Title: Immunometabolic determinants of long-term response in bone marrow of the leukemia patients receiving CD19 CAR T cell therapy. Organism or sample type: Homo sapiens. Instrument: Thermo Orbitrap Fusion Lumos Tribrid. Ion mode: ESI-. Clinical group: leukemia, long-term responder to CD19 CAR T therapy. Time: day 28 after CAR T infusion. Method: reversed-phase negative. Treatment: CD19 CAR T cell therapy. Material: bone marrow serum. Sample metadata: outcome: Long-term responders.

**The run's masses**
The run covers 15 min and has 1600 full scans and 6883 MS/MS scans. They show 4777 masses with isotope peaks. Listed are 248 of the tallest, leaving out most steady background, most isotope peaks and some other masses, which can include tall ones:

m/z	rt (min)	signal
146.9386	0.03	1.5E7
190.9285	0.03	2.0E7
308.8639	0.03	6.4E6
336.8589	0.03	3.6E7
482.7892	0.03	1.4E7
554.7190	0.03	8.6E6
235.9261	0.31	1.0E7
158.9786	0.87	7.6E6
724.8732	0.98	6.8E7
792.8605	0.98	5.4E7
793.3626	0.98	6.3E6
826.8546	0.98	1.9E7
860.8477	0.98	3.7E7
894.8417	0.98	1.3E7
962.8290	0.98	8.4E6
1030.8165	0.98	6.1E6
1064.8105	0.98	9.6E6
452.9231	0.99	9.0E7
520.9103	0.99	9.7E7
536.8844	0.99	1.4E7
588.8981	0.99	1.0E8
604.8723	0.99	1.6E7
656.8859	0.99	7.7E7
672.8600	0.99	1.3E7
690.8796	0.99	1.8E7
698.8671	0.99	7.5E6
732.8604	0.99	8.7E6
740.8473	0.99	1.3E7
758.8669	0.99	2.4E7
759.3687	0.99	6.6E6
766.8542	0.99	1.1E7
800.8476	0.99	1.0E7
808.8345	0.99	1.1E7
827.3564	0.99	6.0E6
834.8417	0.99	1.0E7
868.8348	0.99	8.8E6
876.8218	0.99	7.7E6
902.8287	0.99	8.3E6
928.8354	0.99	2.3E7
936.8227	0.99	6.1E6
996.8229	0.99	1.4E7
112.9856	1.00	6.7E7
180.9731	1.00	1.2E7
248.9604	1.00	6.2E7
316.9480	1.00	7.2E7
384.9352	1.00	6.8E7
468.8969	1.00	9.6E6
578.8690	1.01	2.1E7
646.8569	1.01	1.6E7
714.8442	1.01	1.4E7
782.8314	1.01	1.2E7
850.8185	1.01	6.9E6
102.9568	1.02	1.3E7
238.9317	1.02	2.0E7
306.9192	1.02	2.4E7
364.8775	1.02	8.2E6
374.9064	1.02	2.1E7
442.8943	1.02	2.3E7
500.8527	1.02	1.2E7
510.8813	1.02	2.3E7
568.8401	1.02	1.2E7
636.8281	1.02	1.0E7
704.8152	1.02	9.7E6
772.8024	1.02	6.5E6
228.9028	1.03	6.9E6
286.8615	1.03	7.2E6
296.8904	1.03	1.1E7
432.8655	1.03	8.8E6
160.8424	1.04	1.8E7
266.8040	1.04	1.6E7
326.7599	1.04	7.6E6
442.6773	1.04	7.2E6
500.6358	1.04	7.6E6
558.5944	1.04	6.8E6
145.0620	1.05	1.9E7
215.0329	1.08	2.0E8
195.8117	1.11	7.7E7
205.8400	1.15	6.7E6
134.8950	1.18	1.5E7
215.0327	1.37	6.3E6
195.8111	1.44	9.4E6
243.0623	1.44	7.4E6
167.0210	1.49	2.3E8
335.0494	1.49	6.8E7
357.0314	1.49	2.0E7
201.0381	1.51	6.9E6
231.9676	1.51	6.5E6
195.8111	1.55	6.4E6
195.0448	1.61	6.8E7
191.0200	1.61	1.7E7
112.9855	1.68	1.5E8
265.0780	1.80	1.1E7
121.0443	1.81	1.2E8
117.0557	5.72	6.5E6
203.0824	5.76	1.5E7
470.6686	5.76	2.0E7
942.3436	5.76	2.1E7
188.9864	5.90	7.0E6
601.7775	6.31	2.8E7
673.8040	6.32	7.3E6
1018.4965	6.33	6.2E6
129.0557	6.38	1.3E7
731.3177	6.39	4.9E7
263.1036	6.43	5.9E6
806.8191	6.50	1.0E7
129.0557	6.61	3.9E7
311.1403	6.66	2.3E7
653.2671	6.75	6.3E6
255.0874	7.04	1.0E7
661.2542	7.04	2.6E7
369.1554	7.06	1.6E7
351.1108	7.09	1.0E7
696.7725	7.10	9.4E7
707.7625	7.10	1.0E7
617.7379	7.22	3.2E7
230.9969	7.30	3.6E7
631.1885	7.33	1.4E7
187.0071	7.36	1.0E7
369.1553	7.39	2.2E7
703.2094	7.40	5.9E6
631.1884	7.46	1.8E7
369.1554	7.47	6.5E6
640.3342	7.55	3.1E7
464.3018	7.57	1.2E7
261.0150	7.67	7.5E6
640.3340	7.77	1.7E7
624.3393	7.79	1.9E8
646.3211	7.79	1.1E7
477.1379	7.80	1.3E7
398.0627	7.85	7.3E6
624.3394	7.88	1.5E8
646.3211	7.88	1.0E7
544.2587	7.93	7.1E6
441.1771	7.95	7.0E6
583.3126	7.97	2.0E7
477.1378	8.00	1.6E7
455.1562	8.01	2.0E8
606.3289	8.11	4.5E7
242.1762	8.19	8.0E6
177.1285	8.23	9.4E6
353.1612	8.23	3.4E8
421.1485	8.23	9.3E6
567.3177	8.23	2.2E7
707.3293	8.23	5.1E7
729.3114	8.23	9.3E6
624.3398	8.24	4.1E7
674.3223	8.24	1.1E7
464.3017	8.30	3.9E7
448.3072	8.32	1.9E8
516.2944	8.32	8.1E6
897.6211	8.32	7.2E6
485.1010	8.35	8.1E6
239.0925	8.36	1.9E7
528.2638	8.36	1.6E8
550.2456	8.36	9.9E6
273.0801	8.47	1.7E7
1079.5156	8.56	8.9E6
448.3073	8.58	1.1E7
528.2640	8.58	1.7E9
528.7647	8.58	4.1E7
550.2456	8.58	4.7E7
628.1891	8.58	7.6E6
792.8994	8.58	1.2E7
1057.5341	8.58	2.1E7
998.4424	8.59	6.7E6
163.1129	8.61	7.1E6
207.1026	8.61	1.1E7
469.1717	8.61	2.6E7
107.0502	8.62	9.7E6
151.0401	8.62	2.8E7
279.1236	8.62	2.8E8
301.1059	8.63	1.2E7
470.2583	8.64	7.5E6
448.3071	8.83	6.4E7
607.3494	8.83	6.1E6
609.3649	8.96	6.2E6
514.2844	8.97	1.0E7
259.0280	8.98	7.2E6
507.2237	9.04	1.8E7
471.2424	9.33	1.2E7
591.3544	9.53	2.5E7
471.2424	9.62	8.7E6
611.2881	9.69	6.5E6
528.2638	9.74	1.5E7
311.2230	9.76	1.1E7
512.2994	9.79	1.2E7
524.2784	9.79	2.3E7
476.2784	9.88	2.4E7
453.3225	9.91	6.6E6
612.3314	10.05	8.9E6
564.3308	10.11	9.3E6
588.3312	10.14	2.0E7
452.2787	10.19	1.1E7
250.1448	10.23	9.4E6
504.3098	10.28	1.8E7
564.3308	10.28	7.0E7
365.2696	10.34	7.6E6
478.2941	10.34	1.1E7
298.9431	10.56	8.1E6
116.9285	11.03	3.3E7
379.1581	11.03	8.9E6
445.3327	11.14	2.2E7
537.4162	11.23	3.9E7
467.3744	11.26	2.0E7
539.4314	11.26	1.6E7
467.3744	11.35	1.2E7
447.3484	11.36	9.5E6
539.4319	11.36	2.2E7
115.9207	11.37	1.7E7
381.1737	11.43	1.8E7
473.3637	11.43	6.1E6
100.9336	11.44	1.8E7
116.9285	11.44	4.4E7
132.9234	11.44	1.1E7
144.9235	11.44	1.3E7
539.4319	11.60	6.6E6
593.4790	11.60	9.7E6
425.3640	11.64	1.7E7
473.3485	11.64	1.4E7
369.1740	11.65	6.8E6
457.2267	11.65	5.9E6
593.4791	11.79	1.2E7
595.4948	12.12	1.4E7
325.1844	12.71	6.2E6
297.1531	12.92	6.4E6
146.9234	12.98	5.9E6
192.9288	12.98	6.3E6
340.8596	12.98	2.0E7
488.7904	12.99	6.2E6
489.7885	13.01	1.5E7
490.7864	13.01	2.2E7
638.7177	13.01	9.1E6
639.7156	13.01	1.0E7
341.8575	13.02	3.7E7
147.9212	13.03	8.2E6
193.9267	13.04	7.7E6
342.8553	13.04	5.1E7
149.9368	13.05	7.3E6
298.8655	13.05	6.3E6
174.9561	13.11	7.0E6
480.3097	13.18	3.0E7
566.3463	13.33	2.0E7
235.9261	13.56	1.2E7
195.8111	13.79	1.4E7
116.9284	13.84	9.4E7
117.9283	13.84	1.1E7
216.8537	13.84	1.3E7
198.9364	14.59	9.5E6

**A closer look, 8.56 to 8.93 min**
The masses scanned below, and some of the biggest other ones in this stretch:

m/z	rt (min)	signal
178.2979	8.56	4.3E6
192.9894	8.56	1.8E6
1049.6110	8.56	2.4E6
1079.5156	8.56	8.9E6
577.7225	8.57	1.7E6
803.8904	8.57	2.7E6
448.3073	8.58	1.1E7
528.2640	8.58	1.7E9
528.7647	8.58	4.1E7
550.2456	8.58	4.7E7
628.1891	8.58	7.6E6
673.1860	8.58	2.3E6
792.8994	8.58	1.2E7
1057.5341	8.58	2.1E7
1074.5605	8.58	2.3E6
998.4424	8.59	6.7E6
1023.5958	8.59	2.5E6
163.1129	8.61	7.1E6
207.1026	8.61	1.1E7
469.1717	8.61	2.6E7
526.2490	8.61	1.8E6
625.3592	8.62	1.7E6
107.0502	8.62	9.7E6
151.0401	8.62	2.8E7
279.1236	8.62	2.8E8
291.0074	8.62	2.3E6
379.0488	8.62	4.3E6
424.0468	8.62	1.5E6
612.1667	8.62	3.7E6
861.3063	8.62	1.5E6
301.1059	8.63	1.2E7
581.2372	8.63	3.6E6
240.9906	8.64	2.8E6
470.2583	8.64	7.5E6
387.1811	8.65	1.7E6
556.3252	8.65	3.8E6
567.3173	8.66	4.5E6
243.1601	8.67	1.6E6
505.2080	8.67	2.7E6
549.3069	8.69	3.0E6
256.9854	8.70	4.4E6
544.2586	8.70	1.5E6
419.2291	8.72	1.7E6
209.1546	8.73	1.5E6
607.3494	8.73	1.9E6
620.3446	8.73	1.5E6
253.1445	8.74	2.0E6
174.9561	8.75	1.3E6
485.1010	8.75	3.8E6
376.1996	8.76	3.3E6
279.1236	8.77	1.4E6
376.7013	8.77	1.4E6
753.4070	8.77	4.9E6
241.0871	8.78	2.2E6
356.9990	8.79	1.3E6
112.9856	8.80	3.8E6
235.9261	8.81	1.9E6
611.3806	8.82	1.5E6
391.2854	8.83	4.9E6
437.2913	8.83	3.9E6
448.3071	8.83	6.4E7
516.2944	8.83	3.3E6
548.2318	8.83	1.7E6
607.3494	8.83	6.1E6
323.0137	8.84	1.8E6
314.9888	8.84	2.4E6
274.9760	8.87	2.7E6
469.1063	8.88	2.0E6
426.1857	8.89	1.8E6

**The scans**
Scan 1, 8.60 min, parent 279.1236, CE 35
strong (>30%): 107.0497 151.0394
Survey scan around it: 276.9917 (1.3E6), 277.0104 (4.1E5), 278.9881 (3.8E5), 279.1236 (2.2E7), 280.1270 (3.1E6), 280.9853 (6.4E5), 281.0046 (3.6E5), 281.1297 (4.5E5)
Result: Likely formula C15H20O5 ([M-H]-, ion C15H19O5-). Estimated probability 0.99.
Ranked candidates for C15H20O5 [M-H]-: 3-(4-carboxy-4-methylpentoxy)-4-methylbenzoic acid, Cc1ccc(C(=O)O)cc1OCCCC(C)(C)C(=O)O 0.28; not listed 0.72
Peaks: 151.0394 = C8H7O3-; 107.0497 = C7H7O-

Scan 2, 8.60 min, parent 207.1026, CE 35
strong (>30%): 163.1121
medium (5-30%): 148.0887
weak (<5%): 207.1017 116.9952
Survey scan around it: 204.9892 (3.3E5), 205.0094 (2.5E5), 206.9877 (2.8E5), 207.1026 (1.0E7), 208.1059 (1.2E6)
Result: Likely formula C12H16O3 ([M-H]-, ion C12H15O3-). Estimated probability 0.99.
Peaks: 207.1017 = C12H15O3- precursor; 163.1121 = C11H15O- (CO2 lost)

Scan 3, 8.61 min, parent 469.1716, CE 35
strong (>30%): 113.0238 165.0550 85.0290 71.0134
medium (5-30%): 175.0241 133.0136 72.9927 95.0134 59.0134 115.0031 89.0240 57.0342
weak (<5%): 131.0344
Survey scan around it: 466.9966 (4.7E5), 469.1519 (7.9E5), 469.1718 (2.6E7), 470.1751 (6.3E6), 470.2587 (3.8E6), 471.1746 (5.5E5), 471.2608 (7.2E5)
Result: Likely formula C22H30O11 ([M-H]-, ion C22H29O11-). Estimated probability 0.95.
Peaks: 175.0241 = C6H7O6-; 165.0550 = C9H9O3-; 133.0136 = C4H5O5-; 131.0344 = C5H7O4-; 115.0031 = C4H3O4-; 113.0238 = C5H5O3-; 95.0134 = C5H3O2-; 89.0240 = C3H5O3-; 85.0290 = C4H5O2-; 72.9927 = C2HO3-; 71.0134 = C3H3O2-; 59.0134 = C2H3O2-; 57.0342 = C3H5O-

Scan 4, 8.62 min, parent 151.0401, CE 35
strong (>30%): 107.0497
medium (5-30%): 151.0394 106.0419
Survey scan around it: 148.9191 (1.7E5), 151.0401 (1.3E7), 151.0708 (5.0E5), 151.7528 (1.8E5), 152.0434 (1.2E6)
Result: Comes out with scan 1, which has this ion among its fragments, so it may be a piece formed before the scan. Without that clue: Likely formula C8H8O3 ([M-H]-, ion C8H7O3-). Estimated probability 0.99.
Ranked candidates for C8H8O3 [M-H]-: 4-hydroxyphenylacetic acid, O=C(O)Cc1ccc(O)cc1 0.19; Mandelic acid, O=C(O)C(O)c1ccccc1 0.03; not listed 0.78
Peaks: 151.0394 = C8H7O3- precursor; 107.0497 = C7H7O- (CO2 lost)

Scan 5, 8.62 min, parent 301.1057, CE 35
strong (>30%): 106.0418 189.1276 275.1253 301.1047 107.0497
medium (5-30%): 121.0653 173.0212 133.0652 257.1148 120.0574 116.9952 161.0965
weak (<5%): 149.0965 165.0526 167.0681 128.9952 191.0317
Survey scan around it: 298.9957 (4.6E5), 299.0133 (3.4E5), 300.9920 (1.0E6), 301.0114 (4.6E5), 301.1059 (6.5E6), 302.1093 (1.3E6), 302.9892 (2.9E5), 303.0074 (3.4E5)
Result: Appears at about the same time as scan 1, and together they fit one molecule, C15H20O5, as [M-H]- there and [M+Na-2H]- here. The ion is then C15H18NaO5-.
Peaks: 301.1047 = C15H18NaO5- precursor; 257.1148 = C14H18NaO3- (CO2 lost); 189.1276 = C13H17O-; 173.0212 = C8H6NaO3-; 165.0526 = C7H10NaO3-; 161.0965 = C11H13O-; 149.0965 = C10H13O-; 133.0652 = C9H9O-; 121.0653 = C8H9O-; 107.0497 = C7H7O-; 106.0418 = C7H6O-•

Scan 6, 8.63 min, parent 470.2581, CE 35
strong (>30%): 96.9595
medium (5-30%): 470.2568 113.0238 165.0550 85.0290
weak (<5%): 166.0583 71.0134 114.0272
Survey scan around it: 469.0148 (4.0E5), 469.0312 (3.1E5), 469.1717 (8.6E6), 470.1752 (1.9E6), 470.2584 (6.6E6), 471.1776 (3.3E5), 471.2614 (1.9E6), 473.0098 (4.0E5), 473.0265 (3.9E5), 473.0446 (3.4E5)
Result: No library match. Ranked ion formulas (unconfirmed): C24H40NO6S-, score 0.83. If right, neutral C24H41NO6S, [M-H]-. Assuming C24H40NO6S-: assigned product ions: 165.0550 C9H9O3-, 113.0238 C5H5O3-, 96.9595 HO4S-, 85.0290 C4H5O2-, 71.0134 C3H3O2-.

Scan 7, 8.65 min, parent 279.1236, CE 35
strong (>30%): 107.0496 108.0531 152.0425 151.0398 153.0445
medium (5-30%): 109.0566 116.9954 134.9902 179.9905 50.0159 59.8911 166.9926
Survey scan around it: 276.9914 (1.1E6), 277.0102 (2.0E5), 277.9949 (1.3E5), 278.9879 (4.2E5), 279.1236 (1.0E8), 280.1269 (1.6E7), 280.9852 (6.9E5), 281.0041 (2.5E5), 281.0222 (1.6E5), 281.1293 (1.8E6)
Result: Likely formula C15H20O5 ([M-H]-, ion C15H19O5-). Much of the strong signal is not assigned to this ion.

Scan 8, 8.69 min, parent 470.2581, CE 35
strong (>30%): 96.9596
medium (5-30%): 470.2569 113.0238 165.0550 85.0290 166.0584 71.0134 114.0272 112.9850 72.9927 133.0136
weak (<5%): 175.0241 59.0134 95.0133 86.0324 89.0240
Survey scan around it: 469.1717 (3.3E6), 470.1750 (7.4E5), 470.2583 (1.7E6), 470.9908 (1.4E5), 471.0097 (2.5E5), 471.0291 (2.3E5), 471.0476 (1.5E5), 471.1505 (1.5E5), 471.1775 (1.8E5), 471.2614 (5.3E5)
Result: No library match. Ranked ion formulas (unconfirmed): C24H40NO6S-, score 0.71. If right, neutral C24H41NO6S, [M-H]-. Assuming C24H40NO6S-: fragments: 175.0241 C6H7O6-, 165.0550 C9H9O3-, 133.0136 C4H5O5-, 113.0238 C5H5O3-, 96.9596 HO4S-, 95.0133 C5H3O2-, 85.0290 C4H5O2-, 72.9927 C2HO3-, 71.0134 C3H3O2-, 59.0134 C2H3O2-.

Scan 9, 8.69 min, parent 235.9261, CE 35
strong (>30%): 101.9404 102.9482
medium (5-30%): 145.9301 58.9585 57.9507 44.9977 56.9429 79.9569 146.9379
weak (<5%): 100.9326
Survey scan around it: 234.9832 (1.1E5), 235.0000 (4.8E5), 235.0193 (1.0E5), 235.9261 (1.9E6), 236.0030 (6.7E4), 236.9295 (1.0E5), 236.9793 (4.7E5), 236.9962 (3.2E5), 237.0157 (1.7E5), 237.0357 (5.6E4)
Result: Reads as inorganic or metal-containing ion. Estimated probability 0.80.

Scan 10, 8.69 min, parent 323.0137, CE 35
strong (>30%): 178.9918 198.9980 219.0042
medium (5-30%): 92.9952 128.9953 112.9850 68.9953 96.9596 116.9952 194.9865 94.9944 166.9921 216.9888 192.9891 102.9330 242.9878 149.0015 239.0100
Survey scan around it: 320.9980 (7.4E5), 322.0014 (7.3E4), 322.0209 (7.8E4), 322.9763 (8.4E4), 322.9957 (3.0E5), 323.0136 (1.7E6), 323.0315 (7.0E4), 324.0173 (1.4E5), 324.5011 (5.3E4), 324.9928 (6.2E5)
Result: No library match. No formula scored well.

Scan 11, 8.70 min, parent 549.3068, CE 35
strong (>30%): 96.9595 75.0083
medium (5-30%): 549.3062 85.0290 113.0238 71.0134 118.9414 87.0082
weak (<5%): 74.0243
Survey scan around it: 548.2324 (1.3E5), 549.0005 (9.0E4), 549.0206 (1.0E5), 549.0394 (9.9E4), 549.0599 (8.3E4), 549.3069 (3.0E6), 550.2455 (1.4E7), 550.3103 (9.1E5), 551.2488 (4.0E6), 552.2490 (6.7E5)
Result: Tentative composition C30H45O9-. Another ion of the same compound would help confirm this.

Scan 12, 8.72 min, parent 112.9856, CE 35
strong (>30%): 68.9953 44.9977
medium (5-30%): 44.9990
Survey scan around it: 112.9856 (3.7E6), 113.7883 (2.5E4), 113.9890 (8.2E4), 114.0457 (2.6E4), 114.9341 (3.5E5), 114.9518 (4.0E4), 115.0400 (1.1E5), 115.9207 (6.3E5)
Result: Tentatively Trifluoroacetic acid, O=C(O)C(F)(F)F (C2HF3O2, [M-H]-). Estimated probability 0.64. Class: Carboxylic acids and derivatives.
Ranked candidates for C2HF3O2 [M-H]-: Trifluoroacetic acid, O=C(O)C(F)(F)F 0.64; 3,3,4-trifluorodioxetane, FC1OOC1(F)F 0.05; 2,2-difluoro-2-hydroxyacetyl fluoride, O=C(F)C(O)(F)F 0.05; not listed 0.26
Peaks: 68.9953 = CF3- (CO2 lost)

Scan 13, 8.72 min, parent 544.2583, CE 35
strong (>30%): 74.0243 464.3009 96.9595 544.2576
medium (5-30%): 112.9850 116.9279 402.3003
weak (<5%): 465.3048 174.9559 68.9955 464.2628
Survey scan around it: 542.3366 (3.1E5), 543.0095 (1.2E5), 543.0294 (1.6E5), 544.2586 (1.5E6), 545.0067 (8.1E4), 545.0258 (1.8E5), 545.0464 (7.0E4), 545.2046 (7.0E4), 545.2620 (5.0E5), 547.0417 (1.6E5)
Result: Tentatively CC(CCC(=O)NCC(=O)O)C1CCC2C3C(O)CC4CC(OS(=O)(=O)O)CCC4(C)C3CC(O)C12C or a related isomer (C26H43NO9S, [M-H]-). Estimated probability 0.51. Class: Steroids and steroid derivatives.
Ranked candidates for C26H43NO9S [M-H]-: CC(CCC(=O)NCC(=O)O)C1CCC2C3C(O)CC4CC(OS(=O)(=O)O)CCC4(C)C3CC(O)C12C 0.13; CC(CCC(=O)NCC(=O)O)C1CCC2C3C(OS(=O)(=O)O)CC4CC(O)CCC4(C)C3CC(O)C12C 0.10; Cholane glycine derivative, CC(CCC(=O)NCC(=O)O)C1CCC2C3C(O)CC4CC(O)CCC4(C)C3CC(OS(=O)(=O)O)C12C 0.06; not listed 0.71
Peaks: 544.2576 = C26H42NO9S- precursor; 402.3003 = C25H40NO3-; 96.9595 = HO4S-; 74.0243 = C2H4NO2-

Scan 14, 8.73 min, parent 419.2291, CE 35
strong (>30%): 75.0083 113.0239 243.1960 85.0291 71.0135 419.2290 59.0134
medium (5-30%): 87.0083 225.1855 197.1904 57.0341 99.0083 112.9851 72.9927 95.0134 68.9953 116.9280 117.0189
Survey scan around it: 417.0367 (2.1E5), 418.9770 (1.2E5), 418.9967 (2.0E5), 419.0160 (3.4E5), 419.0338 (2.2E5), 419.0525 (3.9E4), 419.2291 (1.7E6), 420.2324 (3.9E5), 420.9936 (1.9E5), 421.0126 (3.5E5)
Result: Ion formula C20H35O9-; adduct and structure open. Estimated probability 1.00. Class: Fatty Acyls.
Peaks: 419.2290 = C20H35O9- precursor; 243.1960 = C14H27O3-; 225.1855 = C14H25O2-; 197.1904 = C13H25O-; 117.0189 = C4H5O4-; 113.0239 = C5H5O3-; 99.0083 = C4H3O3-; 95.0134 = C5H3O2-; 87.0083 = C3H3O3-; 85.0291 = C4H5O2-; 75.0083 = C2H3O3-; 72.9927 = C2HO3-; 71.0135 = C3H3O2-; 59.0134 = C2H3O2-; 57.0341 = C3H5O-

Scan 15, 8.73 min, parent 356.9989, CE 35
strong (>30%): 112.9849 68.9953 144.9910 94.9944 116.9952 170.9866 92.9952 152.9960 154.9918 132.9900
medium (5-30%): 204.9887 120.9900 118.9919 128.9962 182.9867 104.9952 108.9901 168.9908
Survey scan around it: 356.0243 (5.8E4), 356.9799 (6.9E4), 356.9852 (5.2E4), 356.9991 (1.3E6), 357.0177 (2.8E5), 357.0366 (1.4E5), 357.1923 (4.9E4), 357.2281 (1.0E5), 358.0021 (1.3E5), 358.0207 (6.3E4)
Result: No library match. No formula scored well.

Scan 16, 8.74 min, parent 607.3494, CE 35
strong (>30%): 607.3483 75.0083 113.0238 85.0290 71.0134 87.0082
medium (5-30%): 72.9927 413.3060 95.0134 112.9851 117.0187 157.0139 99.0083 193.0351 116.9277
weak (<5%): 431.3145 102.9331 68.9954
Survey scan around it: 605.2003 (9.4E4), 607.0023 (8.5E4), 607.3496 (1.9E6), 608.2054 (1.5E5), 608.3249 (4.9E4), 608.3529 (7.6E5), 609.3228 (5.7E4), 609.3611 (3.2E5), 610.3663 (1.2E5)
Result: Likely formula C33H52O10 ([M-H]-, ion C33H51O10-). Estimated probability 0.82.
Peaks: 607.3483 = C33H51O10- precursor; 431.3145 = C27H43O4-; 193.0351 = C6H9O7-; 157.0139 = C6H5O5-; 117.0187 = C4H5O4-; 113.0238 = C5H5O3-; 99.0083 = C4H3O3-; 95.0134 = C5H3O2-; 87.0082 = C3H3O3-; 85.0290 = C4H5O2-; 75.0083 = C2H3O3-; 72.9927 = C2HO3-; 71.0134 = C3H3O2-

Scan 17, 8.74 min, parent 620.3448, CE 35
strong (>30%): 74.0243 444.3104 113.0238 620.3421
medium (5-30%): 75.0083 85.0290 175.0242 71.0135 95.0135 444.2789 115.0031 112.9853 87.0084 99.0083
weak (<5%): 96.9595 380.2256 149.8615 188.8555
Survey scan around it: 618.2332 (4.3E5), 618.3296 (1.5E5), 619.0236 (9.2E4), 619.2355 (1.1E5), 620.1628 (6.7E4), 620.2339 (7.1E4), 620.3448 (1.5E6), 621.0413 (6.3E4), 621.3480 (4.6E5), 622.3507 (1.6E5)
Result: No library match. Ranked ion formulas (unconfirmed): C33H50NO10-, score 0.83. If right, neutral C33H51NO10, [M-H]-. Assuming C33H50NO10-: fragments: 444.3104 C27H42NO4-, 444.2789 C19H42NO10-, 175.0242 C6H7O6-, 115.0031 C4H3O4-, 113.0238 C5H5O3-, 99.0083 C4H3O3-, 95.0135 C5H3O2-, 87.0084 C3H3O3-, 85.0290 C4H5O2-, 75.0083 C2H3O3-, 74.0243 C2H4NO2-, 71.0135 C3H3O2-. Losses from the precursor: C6H8O6 to 444.3104.

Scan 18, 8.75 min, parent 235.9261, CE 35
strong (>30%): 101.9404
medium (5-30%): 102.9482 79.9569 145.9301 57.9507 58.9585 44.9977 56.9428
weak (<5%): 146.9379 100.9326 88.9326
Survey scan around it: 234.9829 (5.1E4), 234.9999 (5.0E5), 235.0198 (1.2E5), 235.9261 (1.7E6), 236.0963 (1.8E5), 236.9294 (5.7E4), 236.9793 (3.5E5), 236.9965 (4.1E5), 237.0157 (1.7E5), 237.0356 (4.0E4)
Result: Reads as inorganic or metal-containing ion. Estimated probability 0.80.

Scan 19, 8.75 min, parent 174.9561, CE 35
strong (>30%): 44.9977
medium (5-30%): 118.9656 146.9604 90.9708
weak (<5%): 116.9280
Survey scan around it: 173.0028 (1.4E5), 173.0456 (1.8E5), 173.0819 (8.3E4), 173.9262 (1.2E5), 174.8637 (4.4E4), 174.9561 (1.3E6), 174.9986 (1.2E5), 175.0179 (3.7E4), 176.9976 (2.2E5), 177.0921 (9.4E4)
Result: Reads as inorganic or metal-containing ion. Estimated probability 0.80.

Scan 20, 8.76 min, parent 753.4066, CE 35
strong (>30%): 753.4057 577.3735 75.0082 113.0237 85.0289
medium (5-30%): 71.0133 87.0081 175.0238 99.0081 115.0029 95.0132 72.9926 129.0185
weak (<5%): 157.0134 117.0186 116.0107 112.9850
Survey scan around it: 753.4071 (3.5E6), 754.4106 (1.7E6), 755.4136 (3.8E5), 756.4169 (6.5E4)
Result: Tentative composition C39H61O14-. Estimated probability 0.66.
Peaks: 753.4057 = C39H61O14- precursor; 175.0238 = C6H7O6-; 157.0134 = C6H5O5-; 129.0185 = C5H5O4-; 117.0186 = C4H5O4-; 115.0029 = C4H3O4-; 113.0237 = C5H5O3-; 99.0081 = C4H3O3-; 95.0132 = C5H3O2-; 87.0081 = C3H3O3-; 85.0289 = C4H5O2-; 75.0082 = C2H3O3-; 72.9926 = C2HO3-; 71.0133 = C3H3O2-

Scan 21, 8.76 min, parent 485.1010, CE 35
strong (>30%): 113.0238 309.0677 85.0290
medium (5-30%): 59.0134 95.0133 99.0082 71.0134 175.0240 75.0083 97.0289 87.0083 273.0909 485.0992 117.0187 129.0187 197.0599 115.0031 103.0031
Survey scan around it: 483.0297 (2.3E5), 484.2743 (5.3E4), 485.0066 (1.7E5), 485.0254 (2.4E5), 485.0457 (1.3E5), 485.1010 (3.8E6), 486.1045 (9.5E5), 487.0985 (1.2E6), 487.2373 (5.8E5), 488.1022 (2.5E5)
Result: Ion formula C25H22ClO8-; adduct and structure open. Estimated probability 0.99. Class: Benzene and substituted derivatives.
Peaks: 485.0992 = C25H22ClO8- precursor; 309.0677 = C19H14ClO2-; 273.0909 = C19H13O2-; 197.0599 = C13H9O2-; 175.0240 = C6H7O6-; 129.0187 = C5H5O4-; 117.0187 = C4H5O4-; 115.0031 = C4H3O4-; 113.0238 = C5H5O3-; 103.0031 = C3H3O4-; 99.0082 = C4H3O3-; 97.0289 = C5H5O2-; 95.0133 = C5H3O2-; 87.0083 = C3H3O3-; 85.0290 = C4H5O2-; 75.0083 = C2H3O3-; 71.0134 = C3H3O2-; 59.0134 = C2H3O2-

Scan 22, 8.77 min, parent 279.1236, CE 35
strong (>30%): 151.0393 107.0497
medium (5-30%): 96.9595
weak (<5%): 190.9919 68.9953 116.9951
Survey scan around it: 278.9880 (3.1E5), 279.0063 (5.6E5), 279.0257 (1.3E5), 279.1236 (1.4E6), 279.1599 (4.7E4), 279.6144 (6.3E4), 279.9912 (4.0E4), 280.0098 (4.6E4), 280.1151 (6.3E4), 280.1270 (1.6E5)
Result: Tentative composition C15H19O5-. Possibly formed in the source. Estimated probability 0.72.
Peaks: 151.0393 = C8H7O3-; 107.0497 = C7H7O-

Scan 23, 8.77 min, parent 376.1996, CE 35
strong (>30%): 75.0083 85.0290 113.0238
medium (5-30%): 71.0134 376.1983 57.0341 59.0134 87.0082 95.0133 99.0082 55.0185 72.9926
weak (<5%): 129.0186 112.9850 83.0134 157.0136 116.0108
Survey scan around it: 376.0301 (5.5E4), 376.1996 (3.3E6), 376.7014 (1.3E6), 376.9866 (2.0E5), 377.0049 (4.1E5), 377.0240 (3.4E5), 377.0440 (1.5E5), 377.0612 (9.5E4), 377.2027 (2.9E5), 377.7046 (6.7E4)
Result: Reads as multiply charged ion. Another ion of the same compound would help confirm this. Estimated probability 0.90.

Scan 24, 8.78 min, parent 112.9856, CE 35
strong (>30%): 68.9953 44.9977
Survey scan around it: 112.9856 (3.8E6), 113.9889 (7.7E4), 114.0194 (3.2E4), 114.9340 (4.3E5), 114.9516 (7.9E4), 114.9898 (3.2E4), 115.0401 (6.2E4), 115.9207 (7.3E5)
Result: [M-H]- of C2HF3O2, probably Trifluoroacetic acid, O=C(O)C(F)(F)F. Estimated probability 0.81. Class: Carboxylic acids and derivatives.
Ranked candidates for C2HF3O2 [M-H]-: Trifluoroacetic acid, O=C(O)C(F)(F)F 0.81; not listed 0.19
Peaks: 68.9953 = CF3- (CO2 lost)

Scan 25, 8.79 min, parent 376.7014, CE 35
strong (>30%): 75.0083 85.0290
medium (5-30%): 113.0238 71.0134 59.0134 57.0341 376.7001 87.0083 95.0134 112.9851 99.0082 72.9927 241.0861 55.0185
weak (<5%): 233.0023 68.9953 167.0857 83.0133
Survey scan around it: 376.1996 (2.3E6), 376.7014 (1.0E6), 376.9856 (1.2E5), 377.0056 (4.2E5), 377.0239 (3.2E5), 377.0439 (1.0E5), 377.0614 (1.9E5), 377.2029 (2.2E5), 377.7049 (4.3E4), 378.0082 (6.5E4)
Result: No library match. No formula scored well. The spectrum may be mixed.

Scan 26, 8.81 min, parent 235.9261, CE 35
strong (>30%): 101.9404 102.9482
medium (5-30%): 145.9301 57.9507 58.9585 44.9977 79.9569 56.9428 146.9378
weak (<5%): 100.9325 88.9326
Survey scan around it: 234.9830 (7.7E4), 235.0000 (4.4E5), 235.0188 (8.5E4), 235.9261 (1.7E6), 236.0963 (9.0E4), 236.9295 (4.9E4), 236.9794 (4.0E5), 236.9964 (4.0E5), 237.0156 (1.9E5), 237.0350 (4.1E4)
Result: Reads as inorganic or metal-containing ion. Estimated probability 0.80.

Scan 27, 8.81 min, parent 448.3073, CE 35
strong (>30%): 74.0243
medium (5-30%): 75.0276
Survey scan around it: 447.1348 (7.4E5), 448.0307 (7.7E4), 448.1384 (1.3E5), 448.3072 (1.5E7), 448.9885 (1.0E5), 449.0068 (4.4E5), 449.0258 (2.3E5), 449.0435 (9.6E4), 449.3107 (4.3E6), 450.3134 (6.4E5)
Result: Likely formula C26H43NO5 ([M-H]-, ion C26H42NO5-). Estimated probability 0.94. Class: Steroids and steroid derivatives.
Ranked candidates for C26H43NO5 [M-H]-: glycodeoxycholic acid, CC(CCC(=O)NCC(=O)O)C1CCC2C3CCC4CC(O)CCC4(C)C3CC(O)C12C 0.26; Glycoursodeoxycholic acid, CC(CCC(=O)NCC(=O)O)C1CCC2C3C(O)CC4CC(O)CCC4(C)C3CCC12C 0.11; Glycohyodeoxycholic acid, CC(CCC(=O)NCC(=O)O)C1CCC2C3CC(O)C4CC(O)CCC4(C)C3CCC12C 0.08; not listed 0.55
Peaks: 74.0243 = C2H4NO2-

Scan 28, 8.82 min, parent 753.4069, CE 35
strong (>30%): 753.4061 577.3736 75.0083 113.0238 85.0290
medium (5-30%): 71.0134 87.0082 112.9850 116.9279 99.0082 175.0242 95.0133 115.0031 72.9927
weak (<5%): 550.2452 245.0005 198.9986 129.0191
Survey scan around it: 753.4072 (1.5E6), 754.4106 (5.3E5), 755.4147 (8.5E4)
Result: Tentative composition C39H61O14-. Estimated probability 0.66.
Peaks: 753.4061 = C39H61O14- precursor; 175.0242 = C6H7O6-; 129.0191 = C5H5O4-; 115.0031 = C4H3O4-; 113.0238 = C5H5O3-; 99.0082 = C4H3O3-; 95.0133 = C5H3O2-; 87.0082 = C3H3O3-; 85.0290 = C4H5O2-; 75.0083 = C2H3O3-; 72.9927 = C2HO3-; 71.0134 = C3H3O2-

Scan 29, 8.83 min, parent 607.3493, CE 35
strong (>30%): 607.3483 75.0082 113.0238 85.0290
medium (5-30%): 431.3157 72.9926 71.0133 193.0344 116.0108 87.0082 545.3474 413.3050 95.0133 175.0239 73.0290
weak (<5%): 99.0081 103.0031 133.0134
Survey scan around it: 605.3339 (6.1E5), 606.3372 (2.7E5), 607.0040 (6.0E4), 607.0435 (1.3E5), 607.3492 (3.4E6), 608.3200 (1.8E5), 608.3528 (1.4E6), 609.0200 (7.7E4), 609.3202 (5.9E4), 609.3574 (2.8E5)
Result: Likely formula C33H52O10 ([M-H]-, ion C33H51O10-). Estimated probability 0.82.
Peaks: 607.3483 = C33H51O10- precursor; 431.3157 = C27H43O4-; 413.3050 = C27H41O3-; 193.0344 = C6H9O7-; 175.0239 = C6H7O6-; 133.0134 = C4H5O5-; 113.0238 = C5H5O3-; 103.0031 = C3H3O4-; 99.0081 = C4H3O3-; 95.0133 = C5H3O2-; 87.0082 = C3H3O3-; 85.0290 = C4H5O2-; 75.0082 = C2H3O3-; 73.0290 = C3H5O2-; 72.9926 = C2HO3-; 71.0133 = C3H3O2-

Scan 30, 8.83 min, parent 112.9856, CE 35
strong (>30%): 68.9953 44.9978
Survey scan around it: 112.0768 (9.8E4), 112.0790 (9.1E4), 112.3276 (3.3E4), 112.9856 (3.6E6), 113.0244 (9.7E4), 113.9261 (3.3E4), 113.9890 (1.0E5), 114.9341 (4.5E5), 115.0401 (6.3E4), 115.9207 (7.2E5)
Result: [M-H]- of C2HF3O2, probably Trifluoroacetic acid, O=C(O)C(F)(F)F. Estimated probability 0.81.
Ranked candidates for C2HF3O2 [M-H]-: Trifluoroacetic acid, O=C(O)C(F)(F)F 0.81; not listed 0.19
Peaks: 68.9953 = CF3- (CO2 lost)

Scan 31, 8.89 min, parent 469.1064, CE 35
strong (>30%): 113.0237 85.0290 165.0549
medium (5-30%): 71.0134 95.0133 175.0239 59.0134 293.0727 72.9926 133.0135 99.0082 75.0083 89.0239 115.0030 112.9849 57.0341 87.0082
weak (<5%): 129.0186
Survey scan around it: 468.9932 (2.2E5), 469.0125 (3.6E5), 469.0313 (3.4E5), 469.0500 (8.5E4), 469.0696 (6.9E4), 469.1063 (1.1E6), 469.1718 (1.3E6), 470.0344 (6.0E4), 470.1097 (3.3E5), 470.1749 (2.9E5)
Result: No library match. Ranked ion formulas (unconfirmed): C14H21N4O14-, score 0.32; C24H22O8P-, score 0.31; C25H22ClO7-, score 0.13. The spectrum may be mixed.

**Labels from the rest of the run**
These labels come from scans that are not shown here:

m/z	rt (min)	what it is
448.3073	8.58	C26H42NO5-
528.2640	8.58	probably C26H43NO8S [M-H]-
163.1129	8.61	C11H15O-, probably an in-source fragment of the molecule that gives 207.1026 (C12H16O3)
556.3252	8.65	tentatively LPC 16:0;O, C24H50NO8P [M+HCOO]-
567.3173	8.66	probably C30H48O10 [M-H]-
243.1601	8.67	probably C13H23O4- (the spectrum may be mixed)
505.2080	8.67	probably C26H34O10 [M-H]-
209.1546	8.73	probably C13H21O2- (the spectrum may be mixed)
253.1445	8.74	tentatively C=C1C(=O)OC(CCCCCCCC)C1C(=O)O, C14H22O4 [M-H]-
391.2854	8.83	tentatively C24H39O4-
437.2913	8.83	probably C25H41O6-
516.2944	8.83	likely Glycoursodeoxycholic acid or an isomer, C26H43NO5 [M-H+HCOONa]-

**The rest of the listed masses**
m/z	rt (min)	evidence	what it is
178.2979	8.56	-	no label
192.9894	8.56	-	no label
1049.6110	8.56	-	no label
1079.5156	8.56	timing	probably [2M+Na-2H]- of the molecule that gives 528.2640 (C26H43NO8S)
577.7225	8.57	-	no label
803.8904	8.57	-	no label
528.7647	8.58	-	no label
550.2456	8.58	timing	probably [M+Na-2H]- of the molecule that gives 528.2640 (C26H43NO8S)
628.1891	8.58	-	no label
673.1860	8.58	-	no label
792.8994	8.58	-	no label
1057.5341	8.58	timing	probably [2M-H]- of the molecule that gives 528.2640 (C26H43NO8S)
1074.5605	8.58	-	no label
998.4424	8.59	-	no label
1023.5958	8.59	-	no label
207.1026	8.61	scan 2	probably C12H16O3 [M-H]-
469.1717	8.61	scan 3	probably C22H30O11 [M-H]-
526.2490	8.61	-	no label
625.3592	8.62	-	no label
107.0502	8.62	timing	probably an in-source fragment of the molecule that gives 279.1236 (C15H20O5)
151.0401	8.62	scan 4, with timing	C8H7O3-, probably an in-source fragment of the molecule that gives 279.1236 (C15H20O5)
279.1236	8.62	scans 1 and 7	probably C15H20O5 [M-H]-
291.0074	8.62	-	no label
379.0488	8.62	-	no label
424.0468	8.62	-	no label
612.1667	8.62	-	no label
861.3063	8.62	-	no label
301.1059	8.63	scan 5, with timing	probably [M+Na-2H]- of the molecule that gives 279.1236 (C15H20O5)
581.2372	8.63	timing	probably [2M+Na-2H]- of the molecule that gives 279.1236 (C15H20O5)
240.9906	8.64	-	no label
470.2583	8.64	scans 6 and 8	no label
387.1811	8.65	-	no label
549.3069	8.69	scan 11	tentatively C30H45O9-
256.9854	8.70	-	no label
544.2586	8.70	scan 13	tentatively CC(CCC(=O)NCC(=O)O)C1CCC2C3C(O)CC4CC(OS(=O)(=O)O)CCC4(C)C3CC(O)C12C or an isomer, C26H43NO9S [M-H]-
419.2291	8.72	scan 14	C20H35O9-
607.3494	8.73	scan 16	probably C33H52O10 [M-H]-
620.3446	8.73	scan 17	no label
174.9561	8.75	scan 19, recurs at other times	probably an inorganic or metal-containing ion (perhaps background, or a peak's tail)
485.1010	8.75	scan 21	C25H22ClO8-
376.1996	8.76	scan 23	probably a multiply charged ion
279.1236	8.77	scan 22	tentatively C15H19O5-
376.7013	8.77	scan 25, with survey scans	probably an isotope peak of 376.1996
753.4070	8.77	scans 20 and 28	tentatively C39H61O14-
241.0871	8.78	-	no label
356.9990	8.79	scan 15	no label
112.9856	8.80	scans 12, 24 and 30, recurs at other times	likely Trifluoroacetic acid, C2HF3O2 [M-H]-, usually a lab contaminant (perhaps background, or a peak's tail)
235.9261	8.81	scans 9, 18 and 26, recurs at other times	probably an inorganic or metal-containing ion (perhaps background, or a peak's tail)
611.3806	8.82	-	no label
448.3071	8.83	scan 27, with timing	probably [M-H]- of the molecule that gives 516.2944 (likely Glycoursodeoxycholic acid or an isomer)
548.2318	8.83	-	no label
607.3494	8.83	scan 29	probably C33H52O10 [M-H]-
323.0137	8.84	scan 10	no label
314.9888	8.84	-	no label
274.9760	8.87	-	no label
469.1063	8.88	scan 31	no label
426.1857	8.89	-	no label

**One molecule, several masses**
- At 8.58 min, 4 masses probably come from one molecule, C26H43NO8S: 528.2640 [M-H]-, 550.2456 [M+Na-2H]-, 1057.5341 [2M-H]- and 1079.5156 [2M+Na-2H]-.
- At 8.61 min, 2 masses probably come from one molecule, C12H16O3: 207.1026 [M-H]- and 163.1129 fragment.
- At 8.62 min, 5 masses probably come from one molecule, C15H20O5: 279.1236 [M-H]-, 301.1059 [M+Na-2H]-, 581.2372 [2M+Na-2H]-, 107.0502 fragment and 151.0401 fragment.
- At 8.83 min, 2 masses probably come from one molecule, likely Glycoursodeoxycholic acid or an isomer (C26H43NO5): 516.2944 [M-H+HCOONa]- and 448.3071 [M-H]-.